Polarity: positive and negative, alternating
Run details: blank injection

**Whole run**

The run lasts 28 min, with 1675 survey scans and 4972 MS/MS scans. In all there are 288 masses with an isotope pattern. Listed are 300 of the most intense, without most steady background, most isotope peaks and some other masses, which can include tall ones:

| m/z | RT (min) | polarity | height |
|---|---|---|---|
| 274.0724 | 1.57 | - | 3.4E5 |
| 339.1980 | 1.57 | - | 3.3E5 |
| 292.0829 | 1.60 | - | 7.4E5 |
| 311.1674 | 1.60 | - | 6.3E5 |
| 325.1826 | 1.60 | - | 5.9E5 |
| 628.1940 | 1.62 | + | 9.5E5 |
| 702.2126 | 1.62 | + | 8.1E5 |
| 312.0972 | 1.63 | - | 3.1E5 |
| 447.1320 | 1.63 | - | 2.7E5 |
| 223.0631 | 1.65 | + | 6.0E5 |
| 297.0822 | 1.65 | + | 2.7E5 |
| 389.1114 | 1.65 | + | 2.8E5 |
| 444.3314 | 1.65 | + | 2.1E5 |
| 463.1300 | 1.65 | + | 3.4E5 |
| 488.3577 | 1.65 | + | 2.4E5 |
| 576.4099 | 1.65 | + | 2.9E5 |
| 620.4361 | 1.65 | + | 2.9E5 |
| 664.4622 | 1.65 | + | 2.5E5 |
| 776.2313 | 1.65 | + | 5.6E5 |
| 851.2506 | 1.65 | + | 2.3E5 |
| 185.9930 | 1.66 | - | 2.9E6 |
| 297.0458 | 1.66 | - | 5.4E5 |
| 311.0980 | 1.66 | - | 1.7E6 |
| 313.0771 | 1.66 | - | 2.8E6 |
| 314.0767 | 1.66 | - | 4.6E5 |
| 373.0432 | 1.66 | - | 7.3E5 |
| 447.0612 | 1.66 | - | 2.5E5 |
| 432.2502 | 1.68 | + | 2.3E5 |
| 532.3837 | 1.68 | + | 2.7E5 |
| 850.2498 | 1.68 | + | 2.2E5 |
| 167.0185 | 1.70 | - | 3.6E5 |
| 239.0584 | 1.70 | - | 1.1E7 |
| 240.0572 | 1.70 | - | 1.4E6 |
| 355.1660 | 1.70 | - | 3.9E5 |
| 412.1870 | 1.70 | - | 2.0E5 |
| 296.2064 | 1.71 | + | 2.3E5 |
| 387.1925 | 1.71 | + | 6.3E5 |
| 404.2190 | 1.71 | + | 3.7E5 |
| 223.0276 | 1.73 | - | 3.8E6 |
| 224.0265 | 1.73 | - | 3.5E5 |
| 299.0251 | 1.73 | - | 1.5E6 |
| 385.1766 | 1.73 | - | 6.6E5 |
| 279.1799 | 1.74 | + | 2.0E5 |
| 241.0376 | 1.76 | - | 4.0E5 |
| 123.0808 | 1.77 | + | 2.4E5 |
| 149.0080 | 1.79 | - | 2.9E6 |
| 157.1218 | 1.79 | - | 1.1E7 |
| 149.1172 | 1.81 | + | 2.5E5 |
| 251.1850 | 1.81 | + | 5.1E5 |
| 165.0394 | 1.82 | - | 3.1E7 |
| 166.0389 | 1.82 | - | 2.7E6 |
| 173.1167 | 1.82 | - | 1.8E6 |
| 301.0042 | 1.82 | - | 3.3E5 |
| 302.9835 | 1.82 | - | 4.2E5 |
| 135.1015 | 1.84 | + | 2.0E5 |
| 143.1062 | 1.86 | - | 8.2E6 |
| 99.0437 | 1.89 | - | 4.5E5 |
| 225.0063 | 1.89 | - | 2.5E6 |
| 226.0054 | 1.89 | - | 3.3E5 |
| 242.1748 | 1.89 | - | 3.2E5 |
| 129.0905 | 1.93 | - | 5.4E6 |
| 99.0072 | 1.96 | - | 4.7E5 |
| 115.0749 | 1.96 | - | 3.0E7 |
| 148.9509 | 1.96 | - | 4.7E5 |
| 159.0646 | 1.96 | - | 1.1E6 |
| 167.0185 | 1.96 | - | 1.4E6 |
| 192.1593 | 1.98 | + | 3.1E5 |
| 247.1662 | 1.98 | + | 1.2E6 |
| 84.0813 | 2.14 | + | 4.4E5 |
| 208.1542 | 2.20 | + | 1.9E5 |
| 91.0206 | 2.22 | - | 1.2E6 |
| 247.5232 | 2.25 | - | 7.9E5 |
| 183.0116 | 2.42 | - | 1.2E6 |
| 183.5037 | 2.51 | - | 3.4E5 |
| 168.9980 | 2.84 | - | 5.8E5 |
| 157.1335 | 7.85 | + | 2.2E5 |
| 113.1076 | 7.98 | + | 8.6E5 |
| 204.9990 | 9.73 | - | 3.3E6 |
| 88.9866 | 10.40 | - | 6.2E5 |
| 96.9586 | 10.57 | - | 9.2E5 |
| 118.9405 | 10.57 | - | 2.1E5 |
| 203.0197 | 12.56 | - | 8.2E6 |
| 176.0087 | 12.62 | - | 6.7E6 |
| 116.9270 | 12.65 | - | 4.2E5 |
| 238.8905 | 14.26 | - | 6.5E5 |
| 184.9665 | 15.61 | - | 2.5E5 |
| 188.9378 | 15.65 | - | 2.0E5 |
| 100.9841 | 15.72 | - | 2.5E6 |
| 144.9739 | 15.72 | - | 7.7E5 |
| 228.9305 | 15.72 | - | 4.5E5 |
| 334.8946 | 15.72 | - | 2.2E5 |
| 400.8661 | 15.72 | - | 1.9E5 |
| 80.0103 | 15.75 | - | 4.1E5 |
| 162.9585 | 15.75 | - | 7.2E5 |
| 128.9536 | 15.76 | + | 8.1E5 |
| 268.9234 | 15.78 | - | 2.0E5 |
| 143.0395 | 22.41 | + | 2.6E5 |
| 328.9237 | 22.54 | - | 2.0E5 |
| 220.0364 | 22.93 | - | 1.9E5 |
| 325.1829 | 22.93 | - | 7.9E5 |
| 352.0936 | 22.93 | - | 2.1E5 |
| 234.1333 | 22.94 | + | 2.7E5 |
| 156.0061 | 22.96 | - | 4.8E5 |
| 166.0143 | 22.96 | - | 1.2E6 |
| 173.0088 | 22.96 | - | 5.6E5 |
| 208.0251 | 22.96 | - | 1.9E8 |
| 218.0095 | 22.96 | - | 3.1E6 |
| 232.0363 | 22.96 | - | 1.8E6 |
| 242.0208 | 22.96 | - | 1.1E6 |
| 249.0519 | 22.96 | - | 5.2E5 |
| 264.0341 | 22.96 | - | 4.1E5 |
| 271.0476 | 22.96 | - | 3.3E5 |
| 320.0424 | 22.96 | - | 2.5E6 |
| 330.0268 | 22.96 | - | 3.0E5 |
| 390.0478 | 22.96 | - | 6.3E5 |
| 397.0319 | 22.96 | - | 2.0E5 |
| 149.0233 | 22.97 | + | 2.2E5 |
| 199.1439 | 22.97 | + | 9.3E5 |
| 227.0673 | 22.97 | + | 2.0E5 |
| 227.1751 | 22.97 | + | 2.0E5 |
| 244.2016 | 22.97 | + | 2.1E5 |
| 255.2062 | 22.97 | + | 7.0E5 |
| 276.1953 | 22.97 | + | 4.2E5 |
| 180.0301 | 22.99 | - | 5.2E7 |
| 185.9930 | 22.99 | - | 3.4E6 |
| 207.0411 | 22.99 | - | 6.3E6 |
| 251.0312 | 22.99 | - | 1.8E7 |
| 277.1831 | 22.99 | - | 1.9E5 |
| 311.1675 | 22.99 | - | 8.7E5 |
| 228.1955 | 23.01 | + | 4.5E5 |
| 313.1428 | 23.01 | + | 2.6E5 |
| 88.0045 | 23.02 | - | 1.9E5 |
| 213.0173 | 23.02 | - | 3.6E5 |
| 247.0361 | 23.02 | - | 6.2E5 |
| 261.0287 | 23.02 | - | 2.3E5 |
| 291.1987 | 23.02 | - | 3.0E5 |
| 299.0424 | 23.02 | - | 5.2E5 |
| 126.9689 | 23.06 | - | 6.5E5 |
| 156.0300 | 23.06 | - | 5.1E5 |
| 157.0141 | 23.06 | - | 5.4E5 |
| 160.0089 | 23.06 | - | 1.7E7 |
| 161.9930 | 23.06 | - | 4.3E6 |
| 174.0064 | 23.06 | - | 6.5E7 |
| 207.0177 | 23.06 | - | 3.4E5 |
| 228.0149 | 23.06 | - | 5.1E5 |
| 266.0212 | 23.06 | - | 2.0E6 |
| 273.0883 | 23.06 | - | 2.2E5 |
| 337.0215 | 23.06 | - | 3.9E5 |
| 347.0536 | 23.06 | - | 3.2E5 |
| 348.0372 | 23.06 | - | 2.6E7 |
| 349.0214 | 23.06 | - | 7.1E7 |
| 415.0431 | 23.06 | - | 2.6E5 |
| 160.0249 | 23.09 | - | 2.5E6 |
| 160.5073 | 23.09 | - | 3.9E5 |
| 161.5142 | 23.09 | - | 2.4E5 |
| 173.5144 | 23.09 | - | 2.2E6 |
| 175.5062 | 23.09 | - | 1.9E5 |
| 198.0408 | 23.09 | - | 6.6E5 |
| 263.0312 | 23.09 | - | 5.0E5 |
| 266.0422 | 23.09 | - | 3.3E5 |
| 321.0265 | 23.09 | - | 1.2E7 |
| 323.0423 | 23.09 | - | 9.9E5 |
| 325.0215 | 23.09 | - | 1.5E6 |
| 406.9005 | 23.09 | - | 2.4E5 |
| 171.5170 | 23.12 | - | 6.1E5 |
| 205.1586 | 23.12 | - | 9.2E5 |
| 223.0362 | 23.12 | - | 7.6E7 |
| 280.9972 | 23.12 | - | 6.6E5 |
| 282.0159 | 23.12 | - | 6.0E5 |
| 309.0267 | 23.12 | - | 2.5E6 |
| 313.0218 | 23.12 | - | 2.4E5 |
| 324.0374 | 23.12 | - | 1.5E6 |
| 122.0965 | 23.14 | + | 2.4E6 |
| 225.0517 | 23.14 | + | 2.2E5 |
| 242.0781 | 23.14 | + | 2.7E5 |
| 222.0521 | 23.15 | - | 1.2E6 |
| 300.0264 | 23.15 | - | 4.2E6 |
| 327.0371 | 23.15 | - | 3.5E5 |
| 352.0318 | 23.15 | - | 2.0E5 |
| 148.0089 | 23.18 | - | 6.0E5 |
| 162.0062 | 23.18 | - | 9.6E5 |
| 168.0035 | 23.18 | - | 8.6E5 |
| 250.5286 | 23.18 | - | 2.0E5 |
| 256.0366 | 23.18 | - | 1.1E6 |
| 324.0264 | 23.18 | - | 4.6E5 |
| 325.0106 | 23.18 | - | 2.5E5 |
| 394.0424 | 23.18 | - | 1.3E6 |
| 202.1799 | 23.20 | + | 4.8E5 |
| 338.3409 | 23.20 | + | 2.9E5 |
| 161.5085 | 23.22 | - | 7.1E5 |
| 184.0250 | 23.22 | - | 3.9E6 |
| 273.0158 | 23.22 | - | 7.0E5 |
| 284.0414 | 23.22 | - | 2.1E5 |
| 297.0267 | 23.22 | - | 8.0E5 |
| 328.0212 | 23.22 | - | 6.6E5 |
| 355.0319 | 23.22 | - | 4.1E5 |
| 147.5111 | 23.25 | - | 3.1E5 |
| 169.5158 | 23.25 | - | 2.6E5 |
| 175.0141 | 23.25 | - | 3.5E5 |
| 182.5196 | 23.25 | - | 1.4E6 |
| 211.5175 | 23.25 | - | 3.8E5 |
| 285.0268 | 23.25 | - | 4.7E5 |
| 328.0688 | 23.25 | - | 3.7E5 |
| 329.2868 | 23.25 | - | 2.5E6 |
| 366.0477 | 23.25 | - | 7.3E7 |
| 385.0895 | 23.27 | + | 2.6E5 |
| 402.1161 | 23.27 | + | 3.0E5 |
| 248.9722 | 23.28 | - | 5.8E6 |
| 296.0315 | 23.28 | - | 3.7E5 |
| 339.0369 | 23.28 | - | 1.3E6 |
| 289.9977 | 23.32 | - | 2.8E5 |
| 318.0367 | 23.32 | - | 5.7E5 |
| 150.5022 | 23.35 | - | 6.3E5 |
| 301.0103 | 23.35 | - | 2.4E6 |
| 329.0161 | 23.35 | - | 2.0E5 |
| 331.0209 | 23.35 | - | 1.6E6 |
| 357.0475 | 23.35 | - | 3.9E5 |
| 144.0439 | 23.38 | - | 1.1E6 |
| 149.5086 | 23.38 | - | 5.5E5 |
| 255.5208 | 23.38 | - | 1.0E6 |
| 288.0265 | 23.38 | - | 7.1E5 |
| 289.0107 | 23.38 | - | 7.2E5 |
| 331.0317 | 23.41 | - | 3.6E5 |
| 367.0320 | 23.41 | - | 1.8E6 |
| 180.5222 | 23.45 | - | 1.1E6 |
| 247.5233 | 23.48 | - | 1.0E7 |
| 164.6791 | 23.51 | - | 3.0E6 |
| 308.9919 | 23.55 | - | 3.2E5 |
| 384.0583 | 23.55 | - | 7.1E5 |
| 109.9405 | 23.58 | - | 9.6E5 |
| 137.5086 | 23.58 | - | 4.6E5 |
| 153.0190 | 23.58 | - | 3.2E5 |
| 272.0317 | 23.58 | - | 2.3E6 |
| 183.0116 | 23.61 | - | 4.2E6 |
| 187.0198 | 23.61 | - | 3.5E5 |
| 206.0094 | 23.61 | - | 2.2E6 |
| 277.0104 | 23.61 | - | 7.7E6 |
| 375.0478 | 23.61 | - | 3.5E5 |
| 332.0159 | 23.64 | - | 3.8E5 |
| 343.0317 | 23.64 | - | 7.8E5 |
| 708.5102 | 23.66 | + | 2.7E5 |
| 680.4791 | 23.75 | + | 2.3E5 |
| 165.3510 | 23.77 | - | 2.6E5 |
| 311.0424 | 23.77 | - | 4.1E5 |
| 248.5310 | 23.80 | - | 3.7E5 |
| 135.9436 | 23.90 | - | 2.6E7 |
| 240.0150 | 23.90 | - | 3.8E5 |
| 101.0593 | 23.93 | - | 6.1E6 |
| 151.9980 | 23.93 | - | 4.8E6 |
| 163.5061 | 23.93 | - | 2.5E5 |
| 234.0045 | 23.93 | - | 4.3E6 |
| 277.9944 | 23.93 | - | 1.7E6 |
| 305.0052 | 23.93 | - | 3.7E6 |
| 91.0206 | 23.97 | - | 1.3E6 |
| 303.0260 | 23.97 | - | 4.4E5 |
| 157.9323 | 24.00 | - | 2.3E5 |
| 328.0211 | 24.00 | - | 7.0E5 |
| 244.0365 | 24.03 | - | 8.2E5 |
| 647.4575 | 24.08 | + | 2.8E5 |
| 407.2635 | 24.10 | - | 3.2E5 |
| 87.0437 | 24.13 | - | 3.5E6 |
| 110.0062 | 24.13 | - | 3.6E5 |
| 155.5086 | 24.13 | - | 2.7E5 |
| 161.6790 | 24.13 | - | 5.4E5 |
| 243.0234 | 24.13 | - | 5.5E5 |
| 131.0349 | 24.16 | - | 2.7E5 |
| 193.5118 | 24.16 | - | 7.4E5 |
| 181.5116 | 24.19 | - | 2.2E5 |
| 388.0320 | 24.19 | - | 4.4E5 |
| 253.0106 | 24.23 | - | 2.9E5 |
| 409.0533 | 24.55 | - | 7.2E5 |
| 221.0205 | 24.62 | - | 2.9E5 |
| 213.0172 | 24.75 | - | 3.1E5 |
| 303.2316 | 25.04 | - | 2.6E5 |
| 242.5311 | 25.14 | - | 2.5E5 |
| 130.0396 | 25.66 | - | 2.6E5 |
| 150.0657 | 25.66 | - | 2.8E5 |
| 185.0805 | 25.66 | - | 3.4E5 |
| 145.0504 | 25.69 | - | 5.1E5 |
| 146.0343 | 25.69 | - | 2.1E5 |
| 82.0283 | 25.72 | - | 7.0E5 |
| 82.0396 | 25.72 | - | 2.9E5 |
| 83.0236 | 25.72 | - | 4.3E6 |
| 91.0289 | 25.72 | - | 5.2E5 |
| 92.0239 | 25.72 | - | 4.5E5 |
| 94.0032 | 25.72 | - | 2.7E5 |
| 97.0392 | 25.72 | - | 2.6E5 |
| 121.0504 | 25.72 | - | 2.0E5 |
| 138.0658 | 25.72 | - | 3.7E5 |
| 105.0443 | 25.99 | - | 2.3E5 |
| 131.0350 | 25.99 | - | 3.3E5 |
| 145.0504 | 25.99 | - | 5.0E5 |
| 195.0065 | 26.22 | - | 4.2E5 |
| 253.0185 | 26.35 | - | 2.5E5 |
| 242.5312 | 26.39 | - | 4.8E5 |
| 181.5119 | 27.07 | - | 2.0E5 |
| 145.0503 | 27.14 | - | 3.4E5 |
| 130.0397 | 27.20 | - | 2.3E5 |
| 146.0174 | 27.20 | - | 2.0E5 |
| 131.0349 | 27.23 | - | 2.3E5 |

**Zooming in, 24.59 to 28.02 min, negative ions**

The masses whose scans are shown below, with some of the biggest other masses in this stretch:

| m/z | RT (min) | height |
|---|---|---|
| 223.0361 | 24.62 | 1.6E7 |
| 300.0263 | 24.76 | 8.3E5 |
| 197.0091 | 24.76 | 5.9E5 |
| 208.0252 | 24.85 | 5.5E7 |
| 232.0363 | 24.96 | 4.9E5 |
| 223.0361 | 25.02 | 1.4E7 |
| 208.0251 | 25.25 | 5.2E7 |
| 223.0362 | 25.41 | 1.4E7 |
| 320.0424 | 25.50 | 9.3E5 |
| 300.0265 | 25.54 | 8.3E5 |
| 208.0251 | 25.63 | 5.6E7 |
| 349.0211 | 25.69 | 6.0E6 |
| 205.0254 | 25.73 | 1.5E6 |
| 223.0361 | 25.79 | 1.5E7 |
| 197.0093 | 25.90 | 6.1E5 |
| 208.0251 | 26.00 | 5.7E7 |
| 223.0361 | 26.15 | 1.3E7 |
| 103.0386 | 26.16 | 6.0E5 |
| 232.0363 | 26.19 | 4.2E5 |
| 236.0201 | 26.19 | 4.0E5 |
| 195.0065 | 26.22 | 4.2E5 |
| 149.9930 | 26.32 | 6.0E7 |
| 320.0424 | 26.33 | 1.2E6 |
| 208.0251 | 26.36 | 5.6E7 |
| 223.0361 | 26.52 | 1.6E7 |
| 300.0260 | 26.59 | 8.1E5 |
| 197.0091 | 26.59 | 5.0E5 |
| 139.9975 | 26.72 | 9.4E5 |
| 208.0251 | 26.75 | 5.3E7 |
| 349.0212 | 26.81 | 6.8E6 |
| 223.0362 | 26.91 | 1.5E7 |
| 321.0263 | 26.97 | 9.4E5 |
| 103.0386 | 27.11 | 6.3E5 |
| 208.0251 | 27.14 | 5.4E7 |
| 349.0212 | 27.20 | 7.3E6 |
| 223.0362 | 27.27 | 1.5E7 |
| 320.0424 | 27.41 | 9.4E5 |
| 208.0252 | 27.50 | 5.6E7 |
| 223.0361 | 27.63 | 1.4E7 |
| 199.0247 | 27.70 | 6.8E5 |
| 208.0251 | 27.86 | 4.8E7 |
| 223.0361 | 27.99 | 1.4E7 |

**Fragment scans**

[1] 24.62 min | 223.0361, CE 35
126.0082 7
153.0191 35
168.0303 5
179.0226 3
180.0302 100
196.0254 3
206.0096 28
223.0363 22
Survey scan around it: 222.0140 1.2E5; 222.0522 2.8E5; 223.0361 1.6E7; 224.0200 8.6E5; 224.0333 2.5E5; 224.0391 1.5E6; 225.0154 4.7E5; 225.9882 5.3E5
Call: C9H7N2O5- fits the precursor's mass; [M-H]- of C9H8N2O5. Structure not assigned.
Fragment ions: 153.0191 C7H5O4- (loss of C2H2N2O) | 168.0303 C7H6NO4- (loss of C2HNO) | 180.0302 C8H6NO4- (loss of HNCO) | 223.0363 C9H7N2O5- precursor

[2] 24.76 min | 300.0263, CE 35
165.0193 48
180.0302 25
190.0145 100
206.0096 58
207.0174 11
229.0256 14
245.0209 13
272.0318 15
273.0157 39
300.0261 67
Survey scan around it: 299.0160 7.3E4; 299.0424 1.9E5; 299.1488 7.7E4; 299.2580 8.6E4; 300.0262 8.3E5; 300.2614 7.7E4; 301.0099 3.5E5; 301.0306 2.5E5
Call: Losses from the precursor: HCN to 273.0157, CO to 272.0318. No formula scored well. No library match.

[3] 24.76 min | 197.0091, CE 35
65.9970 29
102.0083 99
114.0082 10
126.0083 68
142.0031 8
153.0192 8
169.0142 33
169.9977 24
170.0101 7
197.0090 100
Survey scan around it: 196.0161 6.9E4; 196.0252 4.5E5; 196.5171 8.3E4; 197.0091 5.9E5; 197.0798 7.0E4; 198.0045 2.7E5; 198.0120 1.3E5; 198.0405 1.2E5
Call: Losses from the precursor: HCN to 169.9977, CO to 169.0142. No formula scored well. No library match.

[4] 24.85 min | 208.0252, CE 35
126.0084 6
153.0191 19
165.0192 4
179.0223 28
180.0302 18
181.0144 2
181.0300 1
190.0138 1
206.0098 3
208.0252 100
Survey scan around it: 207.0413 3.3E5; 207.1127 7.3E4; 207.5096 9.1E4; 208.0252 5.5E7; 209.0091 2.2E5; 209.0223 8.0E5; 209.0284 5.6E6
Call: Best formula C9H7NO5 as [M-H]-; not identified further.
Fragment ions: 153.0191 C7H5O4- (loss of C2HNO) | 165.0192 C8H5O4- (loss of HNCO) | 179.0223 C8H5NO4-• | 180.0302 C8H6NO4- (loss of CO) | 181.0144 C8H5O5- (loss of HCN) | 208.0252 C9H6NO5- precursor

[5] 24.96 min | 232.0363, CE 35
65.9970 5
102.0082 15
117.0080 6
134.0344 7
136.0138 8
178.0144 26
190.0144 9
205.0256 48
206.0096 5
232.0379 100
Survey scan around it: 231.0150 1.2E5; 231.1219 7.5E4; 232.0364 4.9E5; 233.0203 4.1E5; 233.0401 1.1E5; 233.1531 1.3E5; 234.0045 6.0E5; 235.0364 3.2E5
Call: Losses from the precursor: HCN to 205.0256. Ranked ion formulas (unconfirmed): C10H6N3O4-, score 0.20. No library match.

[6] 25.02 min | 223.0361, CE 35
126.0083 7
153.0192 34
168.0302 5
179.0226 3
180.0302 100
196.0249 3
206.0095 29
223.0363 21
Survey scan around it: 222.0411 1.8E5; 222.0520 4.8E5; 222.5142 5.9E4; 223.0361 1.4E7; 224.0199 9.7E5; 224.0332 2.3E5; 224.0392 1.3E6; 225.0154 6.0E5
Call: Best formula C9H8N2O5 as [M-H]-; not identified further.
Fragment ions: 153.0192 C7H5O4- (loss of C2H2N2O) | 168.0302 C7H6NO4- (loss of C2HNO) | 180.0302 C8H6NO4- (loss of HNCO) | 223.0363 C9H7N2O5- precursor

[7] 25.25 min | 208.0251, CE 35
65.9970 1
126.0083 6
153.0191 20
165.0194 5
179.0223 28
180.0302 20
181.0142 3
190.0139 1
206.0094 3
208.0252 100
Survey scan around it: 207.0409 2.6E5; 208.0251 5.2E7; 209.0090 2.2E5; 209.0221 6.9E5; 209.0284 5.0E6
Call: Ion C9H6NO5-; neutral C9H7NO5, RDBE 7; structure open.
Fragment ions: 153.0191 C7H5O4- (loss of C2HNO) | 165.0194 C8H5O4- (loss of HNCO) | 179.0223 C8H5NO4-• | 180.0302 C8H6NO4- (loss of CO) | 181.0142 C8H5O5- (loss of HCN) | 208.0252 C9H6NO5- precursor

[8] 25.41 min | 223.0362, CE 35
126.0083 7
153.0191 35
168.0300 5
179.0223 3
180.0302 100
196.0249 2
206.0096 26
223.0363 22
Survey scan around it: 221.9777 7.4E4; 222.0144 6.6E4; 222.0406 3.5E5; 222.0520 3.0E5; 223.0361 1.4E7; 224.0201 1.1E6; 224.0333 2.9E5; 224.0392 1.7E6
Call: Level 4: C9H8N2O5 | [M-H]-.
Fragment ions: 153.0191 C7H5O4- (loss of C2H2N2O) | 168.0300 C7H6NO4- (loss of C2HNO) | 180.0302 C8H6NO4- (loss of HNCO) | 223.0363 C9H7N2O5- precursor

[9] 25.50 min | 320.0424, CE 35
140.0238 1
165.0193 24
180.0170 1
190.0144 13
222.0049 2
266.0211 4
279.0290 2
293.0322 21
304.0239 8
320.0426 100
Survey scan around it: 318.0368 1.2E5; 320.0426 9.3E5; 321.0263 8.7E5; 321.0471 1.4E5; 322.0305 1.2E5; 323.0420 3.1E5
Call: Losses from the precursor: HCN to 293.0322. No formula scored well. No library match.

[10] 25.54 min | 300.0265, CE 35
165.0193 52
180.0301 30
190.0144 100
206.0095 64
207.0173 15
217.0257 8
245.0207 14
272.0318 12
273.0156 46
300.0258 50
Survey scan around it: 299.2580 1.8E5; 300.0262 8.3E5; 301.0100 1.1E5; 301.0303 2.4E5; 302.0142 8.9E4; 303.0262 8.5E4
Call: Losses from the precursor: HCN to 273.0156, CO to 272.0318. No formula scored well. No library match.

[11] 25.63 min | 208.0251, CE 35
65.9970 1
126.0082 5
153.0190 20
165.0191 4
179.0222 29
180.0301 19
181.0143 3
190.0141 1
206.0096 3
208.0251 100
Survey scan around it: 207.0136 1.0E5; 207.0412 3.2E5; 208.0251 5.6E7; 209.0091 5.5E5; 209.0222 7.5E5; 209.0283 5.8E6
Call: Losses from the precursor: HCN to 181.0143, CO to 180.0301, HNCO to 165.0191. No formula scored well. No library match.

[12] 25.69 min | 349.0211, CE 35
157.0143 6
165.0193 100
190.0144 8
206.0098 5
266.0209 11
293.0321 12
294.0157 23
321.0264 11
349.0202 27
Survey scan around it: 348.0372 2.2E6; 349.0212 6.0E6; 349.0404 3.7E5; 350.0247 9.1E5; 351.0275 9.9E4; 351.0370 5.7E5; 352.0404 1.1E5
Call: Losses from the precursor: CO to 321.0264. Ranked ion formulas (unconfirmed): C9H10N4O9P-, score 0.09. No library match.

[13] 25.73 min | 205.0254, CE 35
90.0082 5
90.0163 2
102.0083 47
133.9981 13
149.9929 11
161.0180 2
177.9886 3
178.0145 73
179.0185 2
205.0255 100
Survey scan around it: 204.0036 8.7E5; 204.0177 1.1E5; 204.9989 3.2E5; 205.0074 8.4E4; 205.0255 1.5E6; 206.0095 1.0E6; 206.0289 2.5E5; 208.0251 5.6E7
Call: Possibly a dimer of the ion at 102.0083. Losses from the precursor: HCN to 178.0145. Ranked ion formulas (unconfirmed): C9H5N2O4-, score 0.49. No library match.

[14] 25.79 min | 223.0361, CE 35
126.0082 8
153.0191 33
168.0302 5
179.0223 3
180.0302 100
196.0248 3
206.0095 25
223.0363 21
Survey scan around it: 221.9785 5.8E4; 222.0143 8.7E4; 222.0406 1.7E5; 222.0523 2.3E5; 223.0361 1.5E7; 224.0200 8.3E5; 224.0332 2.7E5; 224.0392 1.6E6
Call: Formula only (level 4): C9H8N2O5, [M-H]-.
Fragment ions: 153.0191 C7H5O4- (loss of C2H2N2O) | 168.0302 C7H6NO4- (loss of C2HNO) | 180.0302 C8H6NO4- (loss of HNCO) | 223.0363 C9H7N2O5- precursor

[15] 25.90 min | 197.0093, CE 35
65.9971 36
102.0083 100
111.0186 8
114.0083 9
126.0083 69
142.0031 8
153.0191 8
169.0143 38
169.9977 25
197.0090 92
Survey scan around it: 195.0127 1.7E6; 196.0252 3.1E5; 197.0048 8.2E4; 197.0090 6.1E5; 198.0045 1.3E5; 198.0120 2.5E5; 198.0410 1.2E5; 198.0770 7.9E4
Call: Losses from the precursor: HCN to 169.9977, CO to 169.0143. No formula scored well. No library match.

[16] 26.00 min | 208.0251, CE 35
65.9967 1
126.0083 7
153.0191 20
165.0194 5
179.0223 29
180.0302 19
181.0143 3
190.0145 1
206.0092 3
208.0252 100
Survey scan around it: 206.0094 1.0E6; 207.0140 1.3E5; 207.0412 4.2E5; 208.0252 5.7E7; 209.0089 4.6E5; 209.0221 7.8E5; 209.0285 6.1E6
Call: Formula C9H7NO5 ([M-H]-), rings plus double bonds: 7. No structure assigned.
Fragment ions: 153.0191 C7H5O4- (loss of C2HNO) | 165.0194 C8H5O4- (loss of HNCO) | 179.0223 C8H5NO4-• | 180.0302 C8H6NO4- (loss of CO) | 181.0143 C8H5O5- (loss of HCN) | 208.0252 C9H6NO5- precursor

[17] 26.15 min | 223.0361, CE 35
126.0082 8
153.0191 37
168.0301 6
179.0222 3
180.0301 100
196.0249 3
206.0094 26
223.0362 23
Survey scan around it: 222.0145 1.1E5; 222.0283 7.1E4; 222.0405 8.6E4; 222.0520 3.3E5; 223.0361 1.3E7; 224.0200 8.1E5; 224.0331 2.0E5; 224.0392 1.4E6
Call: Ion C9H7N2O5-; neutral C9H8N2O5, RDBE 7; structure open.
Fragment ions: 153.0191 C7H5O4- (loss of C2H2N2O) | 168.0301 C7H6NO4- (loss of C2HNO) | 180.0301 C8H6NO4- (loss of HNCO) | 223.0362 C9H7N2O5- precursor

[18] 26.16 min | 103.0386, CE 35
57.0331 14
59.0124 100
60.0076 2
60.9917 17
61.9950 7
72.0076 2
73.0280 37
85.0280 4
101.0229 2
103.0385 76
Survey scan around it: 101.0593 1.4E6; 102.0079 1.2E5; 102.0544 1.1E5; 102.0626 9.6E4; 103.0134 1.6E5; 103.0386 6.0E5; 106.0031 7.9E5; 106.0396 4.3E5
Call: Losses from the precursor: CH2O to 73.0280, C3H6 to 60.9917, CH2O2 to 57.0331. No formula scored well. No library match.

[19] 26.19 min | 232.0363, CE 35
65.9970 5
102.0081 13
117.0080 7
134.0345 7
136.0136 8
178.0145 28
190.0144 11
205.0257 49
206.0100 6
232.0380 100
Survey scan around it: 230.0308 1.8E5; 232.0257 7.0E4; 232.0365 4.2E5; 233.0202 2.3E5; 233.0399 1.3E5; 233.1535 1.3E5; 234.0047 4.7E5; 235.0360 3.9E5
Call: Losses from the precursor: HCN to 205.0257. No formula scored well. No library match.

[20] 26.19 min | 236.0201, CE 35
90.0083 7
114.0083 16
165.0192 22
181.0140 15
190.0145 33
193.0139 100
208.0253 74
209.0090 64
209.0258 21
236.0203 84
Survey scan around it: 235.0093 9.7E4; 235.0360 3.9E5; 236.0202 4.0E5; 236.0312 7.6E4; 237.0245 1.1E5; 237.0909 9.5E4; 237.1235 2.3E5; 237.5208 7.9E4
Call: Losses from the precursor: HCN to 209.0090, CO to 208.0253, HNCO to 193.0139, CH2O2 to 190.0145. No formula scored well. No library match.

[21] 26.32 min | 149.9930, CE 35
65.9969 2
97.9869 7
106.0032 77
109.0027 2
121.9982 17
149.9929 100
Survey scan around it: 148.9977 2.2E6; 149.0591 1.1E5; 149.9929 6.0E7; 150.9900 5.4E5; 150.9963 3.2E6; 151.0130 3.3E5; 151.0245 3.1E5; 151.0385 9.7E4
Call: Losses from the precursor: CO to 121.9982, CO2 to 106.0032. No formula scored well. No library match.

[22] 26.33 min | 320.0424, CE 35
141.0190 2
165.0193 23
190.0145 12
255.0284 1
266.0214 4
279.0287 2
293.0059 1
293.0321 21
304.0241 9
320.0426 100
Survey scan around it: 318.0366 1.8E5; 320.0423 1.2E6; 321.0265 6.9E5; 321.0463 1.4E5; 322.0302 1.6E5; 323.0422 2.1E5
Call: Losses from the precursor: HCN to 293.0321. No formula scored well. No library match.

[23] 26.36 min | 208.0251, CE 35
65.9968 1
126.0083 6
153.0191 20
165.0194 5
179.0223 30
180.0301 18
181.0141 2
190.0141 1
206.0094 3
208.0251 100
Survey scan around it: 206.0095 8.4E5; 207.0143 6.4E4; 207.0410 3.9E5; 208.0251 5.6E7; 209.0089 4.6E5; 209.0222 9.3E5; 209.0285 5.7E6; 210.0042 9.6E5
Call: Losses from the precursor: CO to 180.0301, HNCO to 165.0194. No formula scored well. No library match.

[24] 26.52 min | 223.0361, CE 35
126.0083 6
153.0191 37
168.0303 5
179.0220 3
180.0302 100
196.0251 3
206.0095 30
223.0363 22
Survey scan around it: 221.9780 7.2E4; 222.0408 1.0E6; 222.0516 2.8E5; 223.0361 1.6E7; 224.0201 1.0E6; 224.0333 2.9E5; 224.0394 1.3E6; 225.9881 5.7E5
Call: C9H7N2O5- fits the precursor's mass; [M-H]- of C9H8N2O5. Structure not assigned.
Fragment ions: 153.0191 C7H5O4- (loss of C2H2N2O) | 168.0303 C7H6NO4- (loss of C2HNO) | 180.0302 C8H6NO4- (loss of HNCO) | 223.0363 C9H7N2O5- precursor

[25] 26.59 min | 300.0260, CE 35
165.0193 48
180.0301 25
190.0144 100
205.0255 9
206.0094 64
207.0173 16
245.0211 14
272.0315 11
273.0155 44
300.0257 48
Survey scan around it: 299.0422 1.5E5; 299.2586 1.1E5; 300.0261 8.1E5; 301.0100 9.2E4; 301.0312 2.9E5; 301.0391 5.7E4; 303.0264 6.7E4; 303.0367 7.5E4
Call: Losses from the precursor: HCN to 273.0155, CO to 272.0315. No formula scored well. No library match.

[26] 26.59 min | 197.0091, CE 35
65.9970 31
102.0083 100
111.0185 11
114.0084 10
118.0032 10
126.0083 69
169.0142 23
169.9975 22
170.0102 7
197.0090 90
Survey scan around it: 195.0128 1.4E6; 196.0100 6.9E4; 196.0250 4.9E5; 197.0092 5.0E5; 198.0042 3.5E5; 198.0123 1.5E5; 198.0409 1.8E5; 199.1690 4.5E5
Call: Losses from the precursor: HCN to 169.9975, CO to 169.0142. No formula scored well. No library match.

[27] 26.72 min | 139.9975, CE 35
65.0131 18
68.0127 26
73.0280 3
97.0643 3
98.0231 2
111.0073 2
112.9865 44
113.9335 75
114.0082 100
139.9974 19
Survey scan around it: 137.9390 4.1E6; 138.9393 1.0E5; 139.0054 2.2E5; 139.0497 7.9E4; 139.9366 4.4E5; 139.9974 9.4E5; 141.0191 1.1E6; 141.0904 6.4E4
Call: Likely magnesium adduct ion: MgC5H3NONa-. (p = 0.52)

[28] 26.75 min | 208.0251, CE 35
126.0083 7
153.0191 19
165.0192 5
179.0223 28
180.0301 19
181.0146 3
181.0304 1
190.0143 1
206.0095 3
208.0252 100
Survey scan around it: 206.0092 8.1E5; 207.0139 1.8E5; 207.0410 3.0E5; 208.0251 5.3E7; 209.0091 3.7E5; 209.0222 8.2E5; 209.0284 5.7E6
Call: Ion C9H6NO5-; neutral C9H7NO5, RDBE 7; structure open.
Fragment ions: 153.0191 C7H5O4- (loss of C2HNO) | 165.0192 C8H5O4- (loss of HNCO) | 179.0223 C8H5NO4-• | 180.0301 C8H6NO4- (loss of CO) | 181.0146 C8H5O5- (loss of HCN) | 208.0252 C9H6NO5- precursor

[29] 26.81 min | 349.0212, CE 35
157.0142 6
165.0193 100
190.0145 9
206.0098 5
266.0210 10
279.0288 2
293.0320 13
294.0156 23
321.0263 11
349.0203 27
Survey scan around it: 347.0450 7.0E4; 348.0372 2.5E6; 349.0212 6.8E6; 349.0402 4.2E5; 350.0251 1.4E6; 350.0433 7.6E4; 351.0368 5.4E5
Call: Losses from the precursor: CO to 321.0263. Ranked ion formulas (unconfirmed): C9H10N4O9P-, score 0.08. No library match.

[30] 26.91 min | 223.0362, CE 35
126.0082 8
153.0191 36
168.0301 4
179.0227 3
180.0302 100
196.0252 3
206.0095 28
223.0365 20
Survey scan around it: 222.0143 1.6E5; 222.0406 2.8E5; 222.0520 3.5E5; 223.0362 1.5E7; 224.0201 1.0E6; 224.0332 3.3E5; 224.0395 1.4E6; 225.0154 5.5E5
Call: Ion C9H7N2O5-; neutral C9H8N2O5, RDBE 7; structure open.
Fragment ions: 153.0191 C7H5O4- (loss of C2H2N2O) | 168.0301 C7H6NO4- (loss of C2HNO) | 180.0302 C8H6NO4- (loss of HNCO) | 223.0365 C9H7N2O5- precursor

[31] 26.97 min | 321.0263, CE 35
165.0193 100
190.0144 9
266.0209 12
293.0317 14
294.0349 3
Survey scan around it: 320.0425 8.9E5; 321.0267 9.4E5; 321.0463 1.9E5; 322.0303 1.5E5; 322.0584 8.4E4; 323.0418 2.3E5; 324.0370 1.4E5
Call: Losses from the precursor: CO to 293.0317. Ranked ion formulas (unconfirmed): C8H10N4O8P-, score 0.12. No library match.

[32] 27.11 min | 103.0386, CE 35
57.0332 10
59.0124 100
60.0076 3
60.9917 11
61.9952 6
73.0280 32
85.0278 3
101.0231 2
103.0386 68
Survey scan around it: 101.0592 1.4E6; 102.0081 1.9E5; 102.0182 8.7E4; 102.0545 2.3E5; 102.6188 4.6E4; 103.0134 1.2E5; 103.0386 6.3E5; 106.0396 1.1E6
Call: Losses from the precursor: CH2O to 73.0280, C3H6 to 60.9917. No formula scored well. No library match.

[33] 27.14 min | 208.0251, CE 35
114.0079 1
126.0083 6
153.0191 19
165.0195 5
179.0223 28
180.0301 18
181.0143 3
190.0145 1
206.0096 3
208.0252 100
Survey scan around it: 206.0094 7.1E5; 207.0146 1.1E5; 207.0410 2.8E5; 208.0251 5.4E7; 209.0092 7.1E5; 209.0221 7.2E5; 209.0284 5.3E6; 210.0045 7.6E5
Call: Formula only (level 4): C9H7NO5, [M-H]-.
Fragment ions: 153.0191 C7H5O4- (loss of C2HNO) | 165.0195 C8H5O4- (loss of HNCO) | 179.0223 C8H5NO4-• | 180.0301 C8H6NO4- (loss of CO) | 181.0143 C8H5O5- (loss of HCN) | 208.0252 C9H6NO5- precursor

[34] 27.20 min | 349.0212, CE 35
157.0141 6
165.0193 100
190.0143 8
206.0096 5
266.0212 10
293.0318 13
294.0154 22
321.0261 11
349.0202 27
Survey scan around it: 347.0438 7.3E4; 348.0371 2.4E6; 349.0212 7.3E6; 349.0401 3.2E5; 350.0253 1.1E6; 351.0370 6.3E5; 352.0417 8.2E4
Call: Losses from the precursor: CO to 321.0261. Ranked ion formulas (unconfirmed): C9H10N4O9P-, score 0.09. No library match.

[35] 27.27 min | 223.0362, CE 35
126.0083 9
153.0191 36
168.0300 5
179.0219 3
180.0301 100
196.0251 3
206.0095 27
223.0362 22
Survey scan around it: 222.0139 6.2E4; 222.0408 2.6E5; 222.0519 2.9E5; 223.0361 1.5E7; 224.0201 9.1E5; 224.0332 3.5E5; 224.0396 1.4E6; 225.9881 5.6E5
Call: Ion C9H7N2O5-; neutral C9H8N2O5, RDBE 7; structure open.
Fragment ions: 153.0191 C7H5O4- (loss of C2H2N2O) | 180.0301 C8H6NO4- (loss of HNCO) | 223.0362 C9H7N2O5- precursor

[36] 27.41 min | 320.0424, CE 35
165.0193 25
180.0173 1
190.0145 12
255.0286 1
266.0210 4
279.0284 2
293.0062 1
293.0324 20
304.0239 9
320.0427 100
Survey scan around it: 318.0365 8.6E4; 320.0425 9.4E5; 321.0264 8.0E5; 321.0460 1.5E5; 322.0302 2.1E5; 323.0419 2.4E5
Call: Losses from the precursor: HCN to 293.0324. No formula scored well. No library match.

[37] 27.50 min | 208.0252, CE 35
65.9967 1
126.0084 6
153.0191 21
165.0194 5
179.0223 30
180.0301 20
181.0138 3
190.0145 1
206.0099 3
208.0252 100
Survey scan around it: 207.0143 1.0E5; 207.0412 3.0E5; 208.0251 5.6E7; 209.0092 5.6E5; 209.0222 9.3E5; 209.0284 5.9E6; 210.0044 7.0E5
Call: Formula C9H7NO5 ([M-H]-), rings plus double bonds: 7. No structure assigned.
Fragment ions: 153.0191 C7H5O4- (loss of C2HNO) | 165.0194 C8H5O4- (loss of HNCO) | 179.0223 C8H5NO4-• | 180.0301 C8H6NO4- (loss of CO) | 208.0252 C9H6NO5- precursor

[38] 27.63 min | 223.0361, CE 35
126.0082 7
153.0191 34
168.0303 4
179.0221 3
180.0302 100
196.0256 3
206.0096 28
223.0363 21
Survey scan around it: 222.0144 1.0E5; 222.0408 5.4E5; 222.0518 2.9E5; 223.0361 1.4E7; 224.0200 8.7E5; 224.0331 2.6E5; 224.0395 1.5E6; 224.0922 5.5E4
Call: C9H7N2O5- fits the precursor's mass; [M-H]- of C9H8N2O5. Structure not assigned.
Fragment ions: 153.0191 C7H5O4- (loss of C2H2N2O) | 168.0303 C7H6NO4- (loss of C2HNO) | 180.0302 C8H6NO4- (loss of HNCO) | 223.0363 C9H7N2O5- precursor

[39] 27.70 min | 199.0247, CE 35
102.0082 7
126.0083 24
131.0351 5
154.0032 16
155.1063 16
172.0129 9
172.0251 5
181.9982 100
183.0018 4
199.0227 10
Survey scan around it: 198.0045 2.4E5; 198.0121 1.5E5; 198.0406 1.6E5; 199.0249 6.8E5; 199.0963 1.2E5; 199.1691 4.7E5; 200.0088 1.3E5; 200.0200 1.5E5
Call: Losses from the precursor: NH3 to 181.9982. No formula scored well. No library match. The spectrum may be mixed.

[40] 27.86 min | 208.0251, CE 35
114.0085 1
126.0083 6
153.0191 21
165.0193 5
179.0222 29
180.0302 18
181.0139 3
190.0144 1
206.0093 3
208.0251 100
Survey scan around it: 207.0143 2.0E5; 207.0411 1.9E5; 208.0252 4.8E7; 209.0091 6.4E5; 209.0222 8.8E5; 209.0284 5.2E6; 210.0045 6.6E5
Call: Formula C9H7NO5 ([M-H]-), rings plus double bonds: 7. No structure assigned.
Fragment ions: 153.0191 C7H5O4- (loss of C2HNO) | 165.0193 C8H5O4- (loss of HNCO) | 179.0222 C8H5NO4-• | 180.0302 C8H6NO4- (loss of CO) | 208.0251 C9H6NO5- precursor

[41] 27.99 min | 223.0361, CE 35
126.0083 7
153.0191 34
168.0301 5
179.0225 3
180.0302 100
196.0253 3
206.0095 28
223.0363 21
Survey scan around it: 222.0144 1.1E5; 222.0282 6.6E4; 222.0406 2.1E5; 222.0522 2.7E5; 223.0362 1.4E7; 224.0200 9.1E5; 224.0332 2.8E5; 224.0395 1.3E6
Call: Formula only (level 4): C9H8N2O5, [M-H]-.
Fragment ions: 153.0191 C7H5O4- (loss of C2H2N2O) | 168.0301 C7H6NO4- (loss of C2HNO) | 180.0302 C8H6NO4- (loss of HNCO) | 223.0363 C9H7N2O5- precursor

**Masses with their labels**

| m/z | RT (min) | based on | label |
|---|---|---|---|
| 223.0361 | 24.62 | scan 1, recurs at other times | probably C9H8N2O5 [M-H]- (perhaps background, or a peak's tail) |
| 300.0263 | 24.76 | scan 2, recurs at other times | unknown (perhaps background, or a peak's tail) |
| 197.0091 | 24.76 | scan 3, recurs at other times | unknown (perhaps background, or a peak's tail) |
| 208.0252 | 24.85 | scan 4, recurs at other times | probably C9H7NO5 [M-H]- (perhaps background, or a peak's tail) |
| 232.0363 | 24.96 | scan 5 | unknown |
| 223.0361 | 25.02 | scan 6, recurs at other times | probably C9H8N2O5 [M-H]- (perhaps background, or a peak's tail) |
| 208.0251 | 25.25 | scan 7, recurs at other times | C9H6NO5- (perhaps background, or a peak's tail) |
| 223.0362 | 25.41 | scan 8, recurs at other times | probably C9H8N2O5 [M-H]- (perhaps background, or a peak's tail) |
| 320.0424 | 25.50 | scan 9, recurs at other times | unknown (perhaps background, or a peak's tail) |
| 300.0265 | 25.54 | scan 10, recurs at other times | unknown (perhaps background, or a peak's tail) |
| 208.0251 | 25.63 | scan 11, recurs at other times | unknown (perhaps background, or a peak's tail) |
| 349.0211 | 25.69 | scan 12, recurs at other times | unknown (perhaps background, or a peak's tail) |
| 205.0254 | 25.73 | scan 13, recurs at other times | unknown (perhaps background, or a peak's tail) |
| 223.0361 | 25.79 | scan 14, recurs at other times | probably C9H8N2O5 [M-H]- (perhaps background, or a peak's tail) |
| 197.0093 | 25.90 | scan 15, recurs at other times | unknown (perhaps background, or a peak's tail) |
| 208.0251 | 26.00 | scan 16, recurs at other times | probably C9H7NO5 [M-H]- (perhaps background, or a peak's tail) |
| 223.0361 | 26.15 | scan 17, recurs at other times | C9H7N2O5- (perhaps background, or a peak's tail) |
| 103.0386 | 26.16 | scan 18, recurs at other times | unknown (perhaps background, or a peak's tail) |
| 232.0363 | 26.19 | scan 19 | unknown |
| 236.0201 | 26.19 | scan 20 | unknown |
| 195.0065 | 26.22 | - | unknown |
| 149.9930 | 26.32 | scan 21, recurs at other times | unknown (perhaps background, or a peak's tail) |
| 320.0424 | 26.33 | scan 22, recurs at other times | unknown (perhaps background, or a peak's tail) |
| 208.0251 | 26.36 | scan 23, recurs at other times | unknown (perhaps background, or a peak's tail) |
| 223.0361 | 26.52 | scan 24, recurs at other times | probably C9H8N2O5 [M-H]- (perhaps background, or a peak's tail) |
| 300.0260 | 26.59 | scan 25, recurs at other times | unknown (perhaps background, or a peak's tail) |
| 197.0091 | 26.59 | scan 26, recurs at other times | unknown (perhaps background, or a peak's tail) |
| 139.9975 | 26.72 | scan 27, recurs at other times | probably a magnesium adduct ion (perhaps background, or a peak's tail) |
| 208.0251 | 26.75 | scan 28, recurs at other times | C9H6NO5- (perhaps background, or a peak's tail) |
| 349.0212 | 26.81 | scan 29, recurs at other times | unknown (perhaps background, or a peak's tail) |
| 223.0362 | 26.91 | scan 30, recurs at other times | C9H7N2O5- (perhaps background, or a peak's tail) |
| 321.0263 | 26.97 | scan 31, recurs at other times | unknown (perhaps background, or a peak's tail) |
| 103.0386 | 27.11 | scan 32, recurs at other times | unknown (perhaps background, or a peak's tail) |
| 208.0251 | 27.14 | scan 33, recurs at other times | probably C9H7NO5 [M-H]- (perhaps background, or a peak's tail) |
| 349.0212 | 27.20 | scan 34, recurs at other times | unknown (perhaps background, or a peak's tail) |
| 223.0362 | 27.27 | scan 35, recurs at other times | C9H7N2O5- (perhaps background, or a peak's tail) |
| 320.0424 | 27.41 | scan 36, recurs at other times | unknown (perhaps background, or a peak's tail) |
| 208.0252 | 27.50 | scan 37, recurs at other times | probably C9H7NO5 [M-H]- (perhaps background, or a peak's tail) |
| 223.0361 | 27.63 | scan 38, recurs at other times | probably C9H8N2O5 [M-H]- (perhaps background, or a peak's tail) |
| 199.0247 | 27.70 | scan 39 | unknown |
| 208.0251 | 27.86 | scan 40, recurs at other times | probably C9H7NO5 [M-H]- (perhaps background, or a peak's tail) |
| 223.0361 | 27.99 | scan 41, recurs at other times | probably C9H8N2O5 [M-H]- (perhaps background, or a peak's tail) |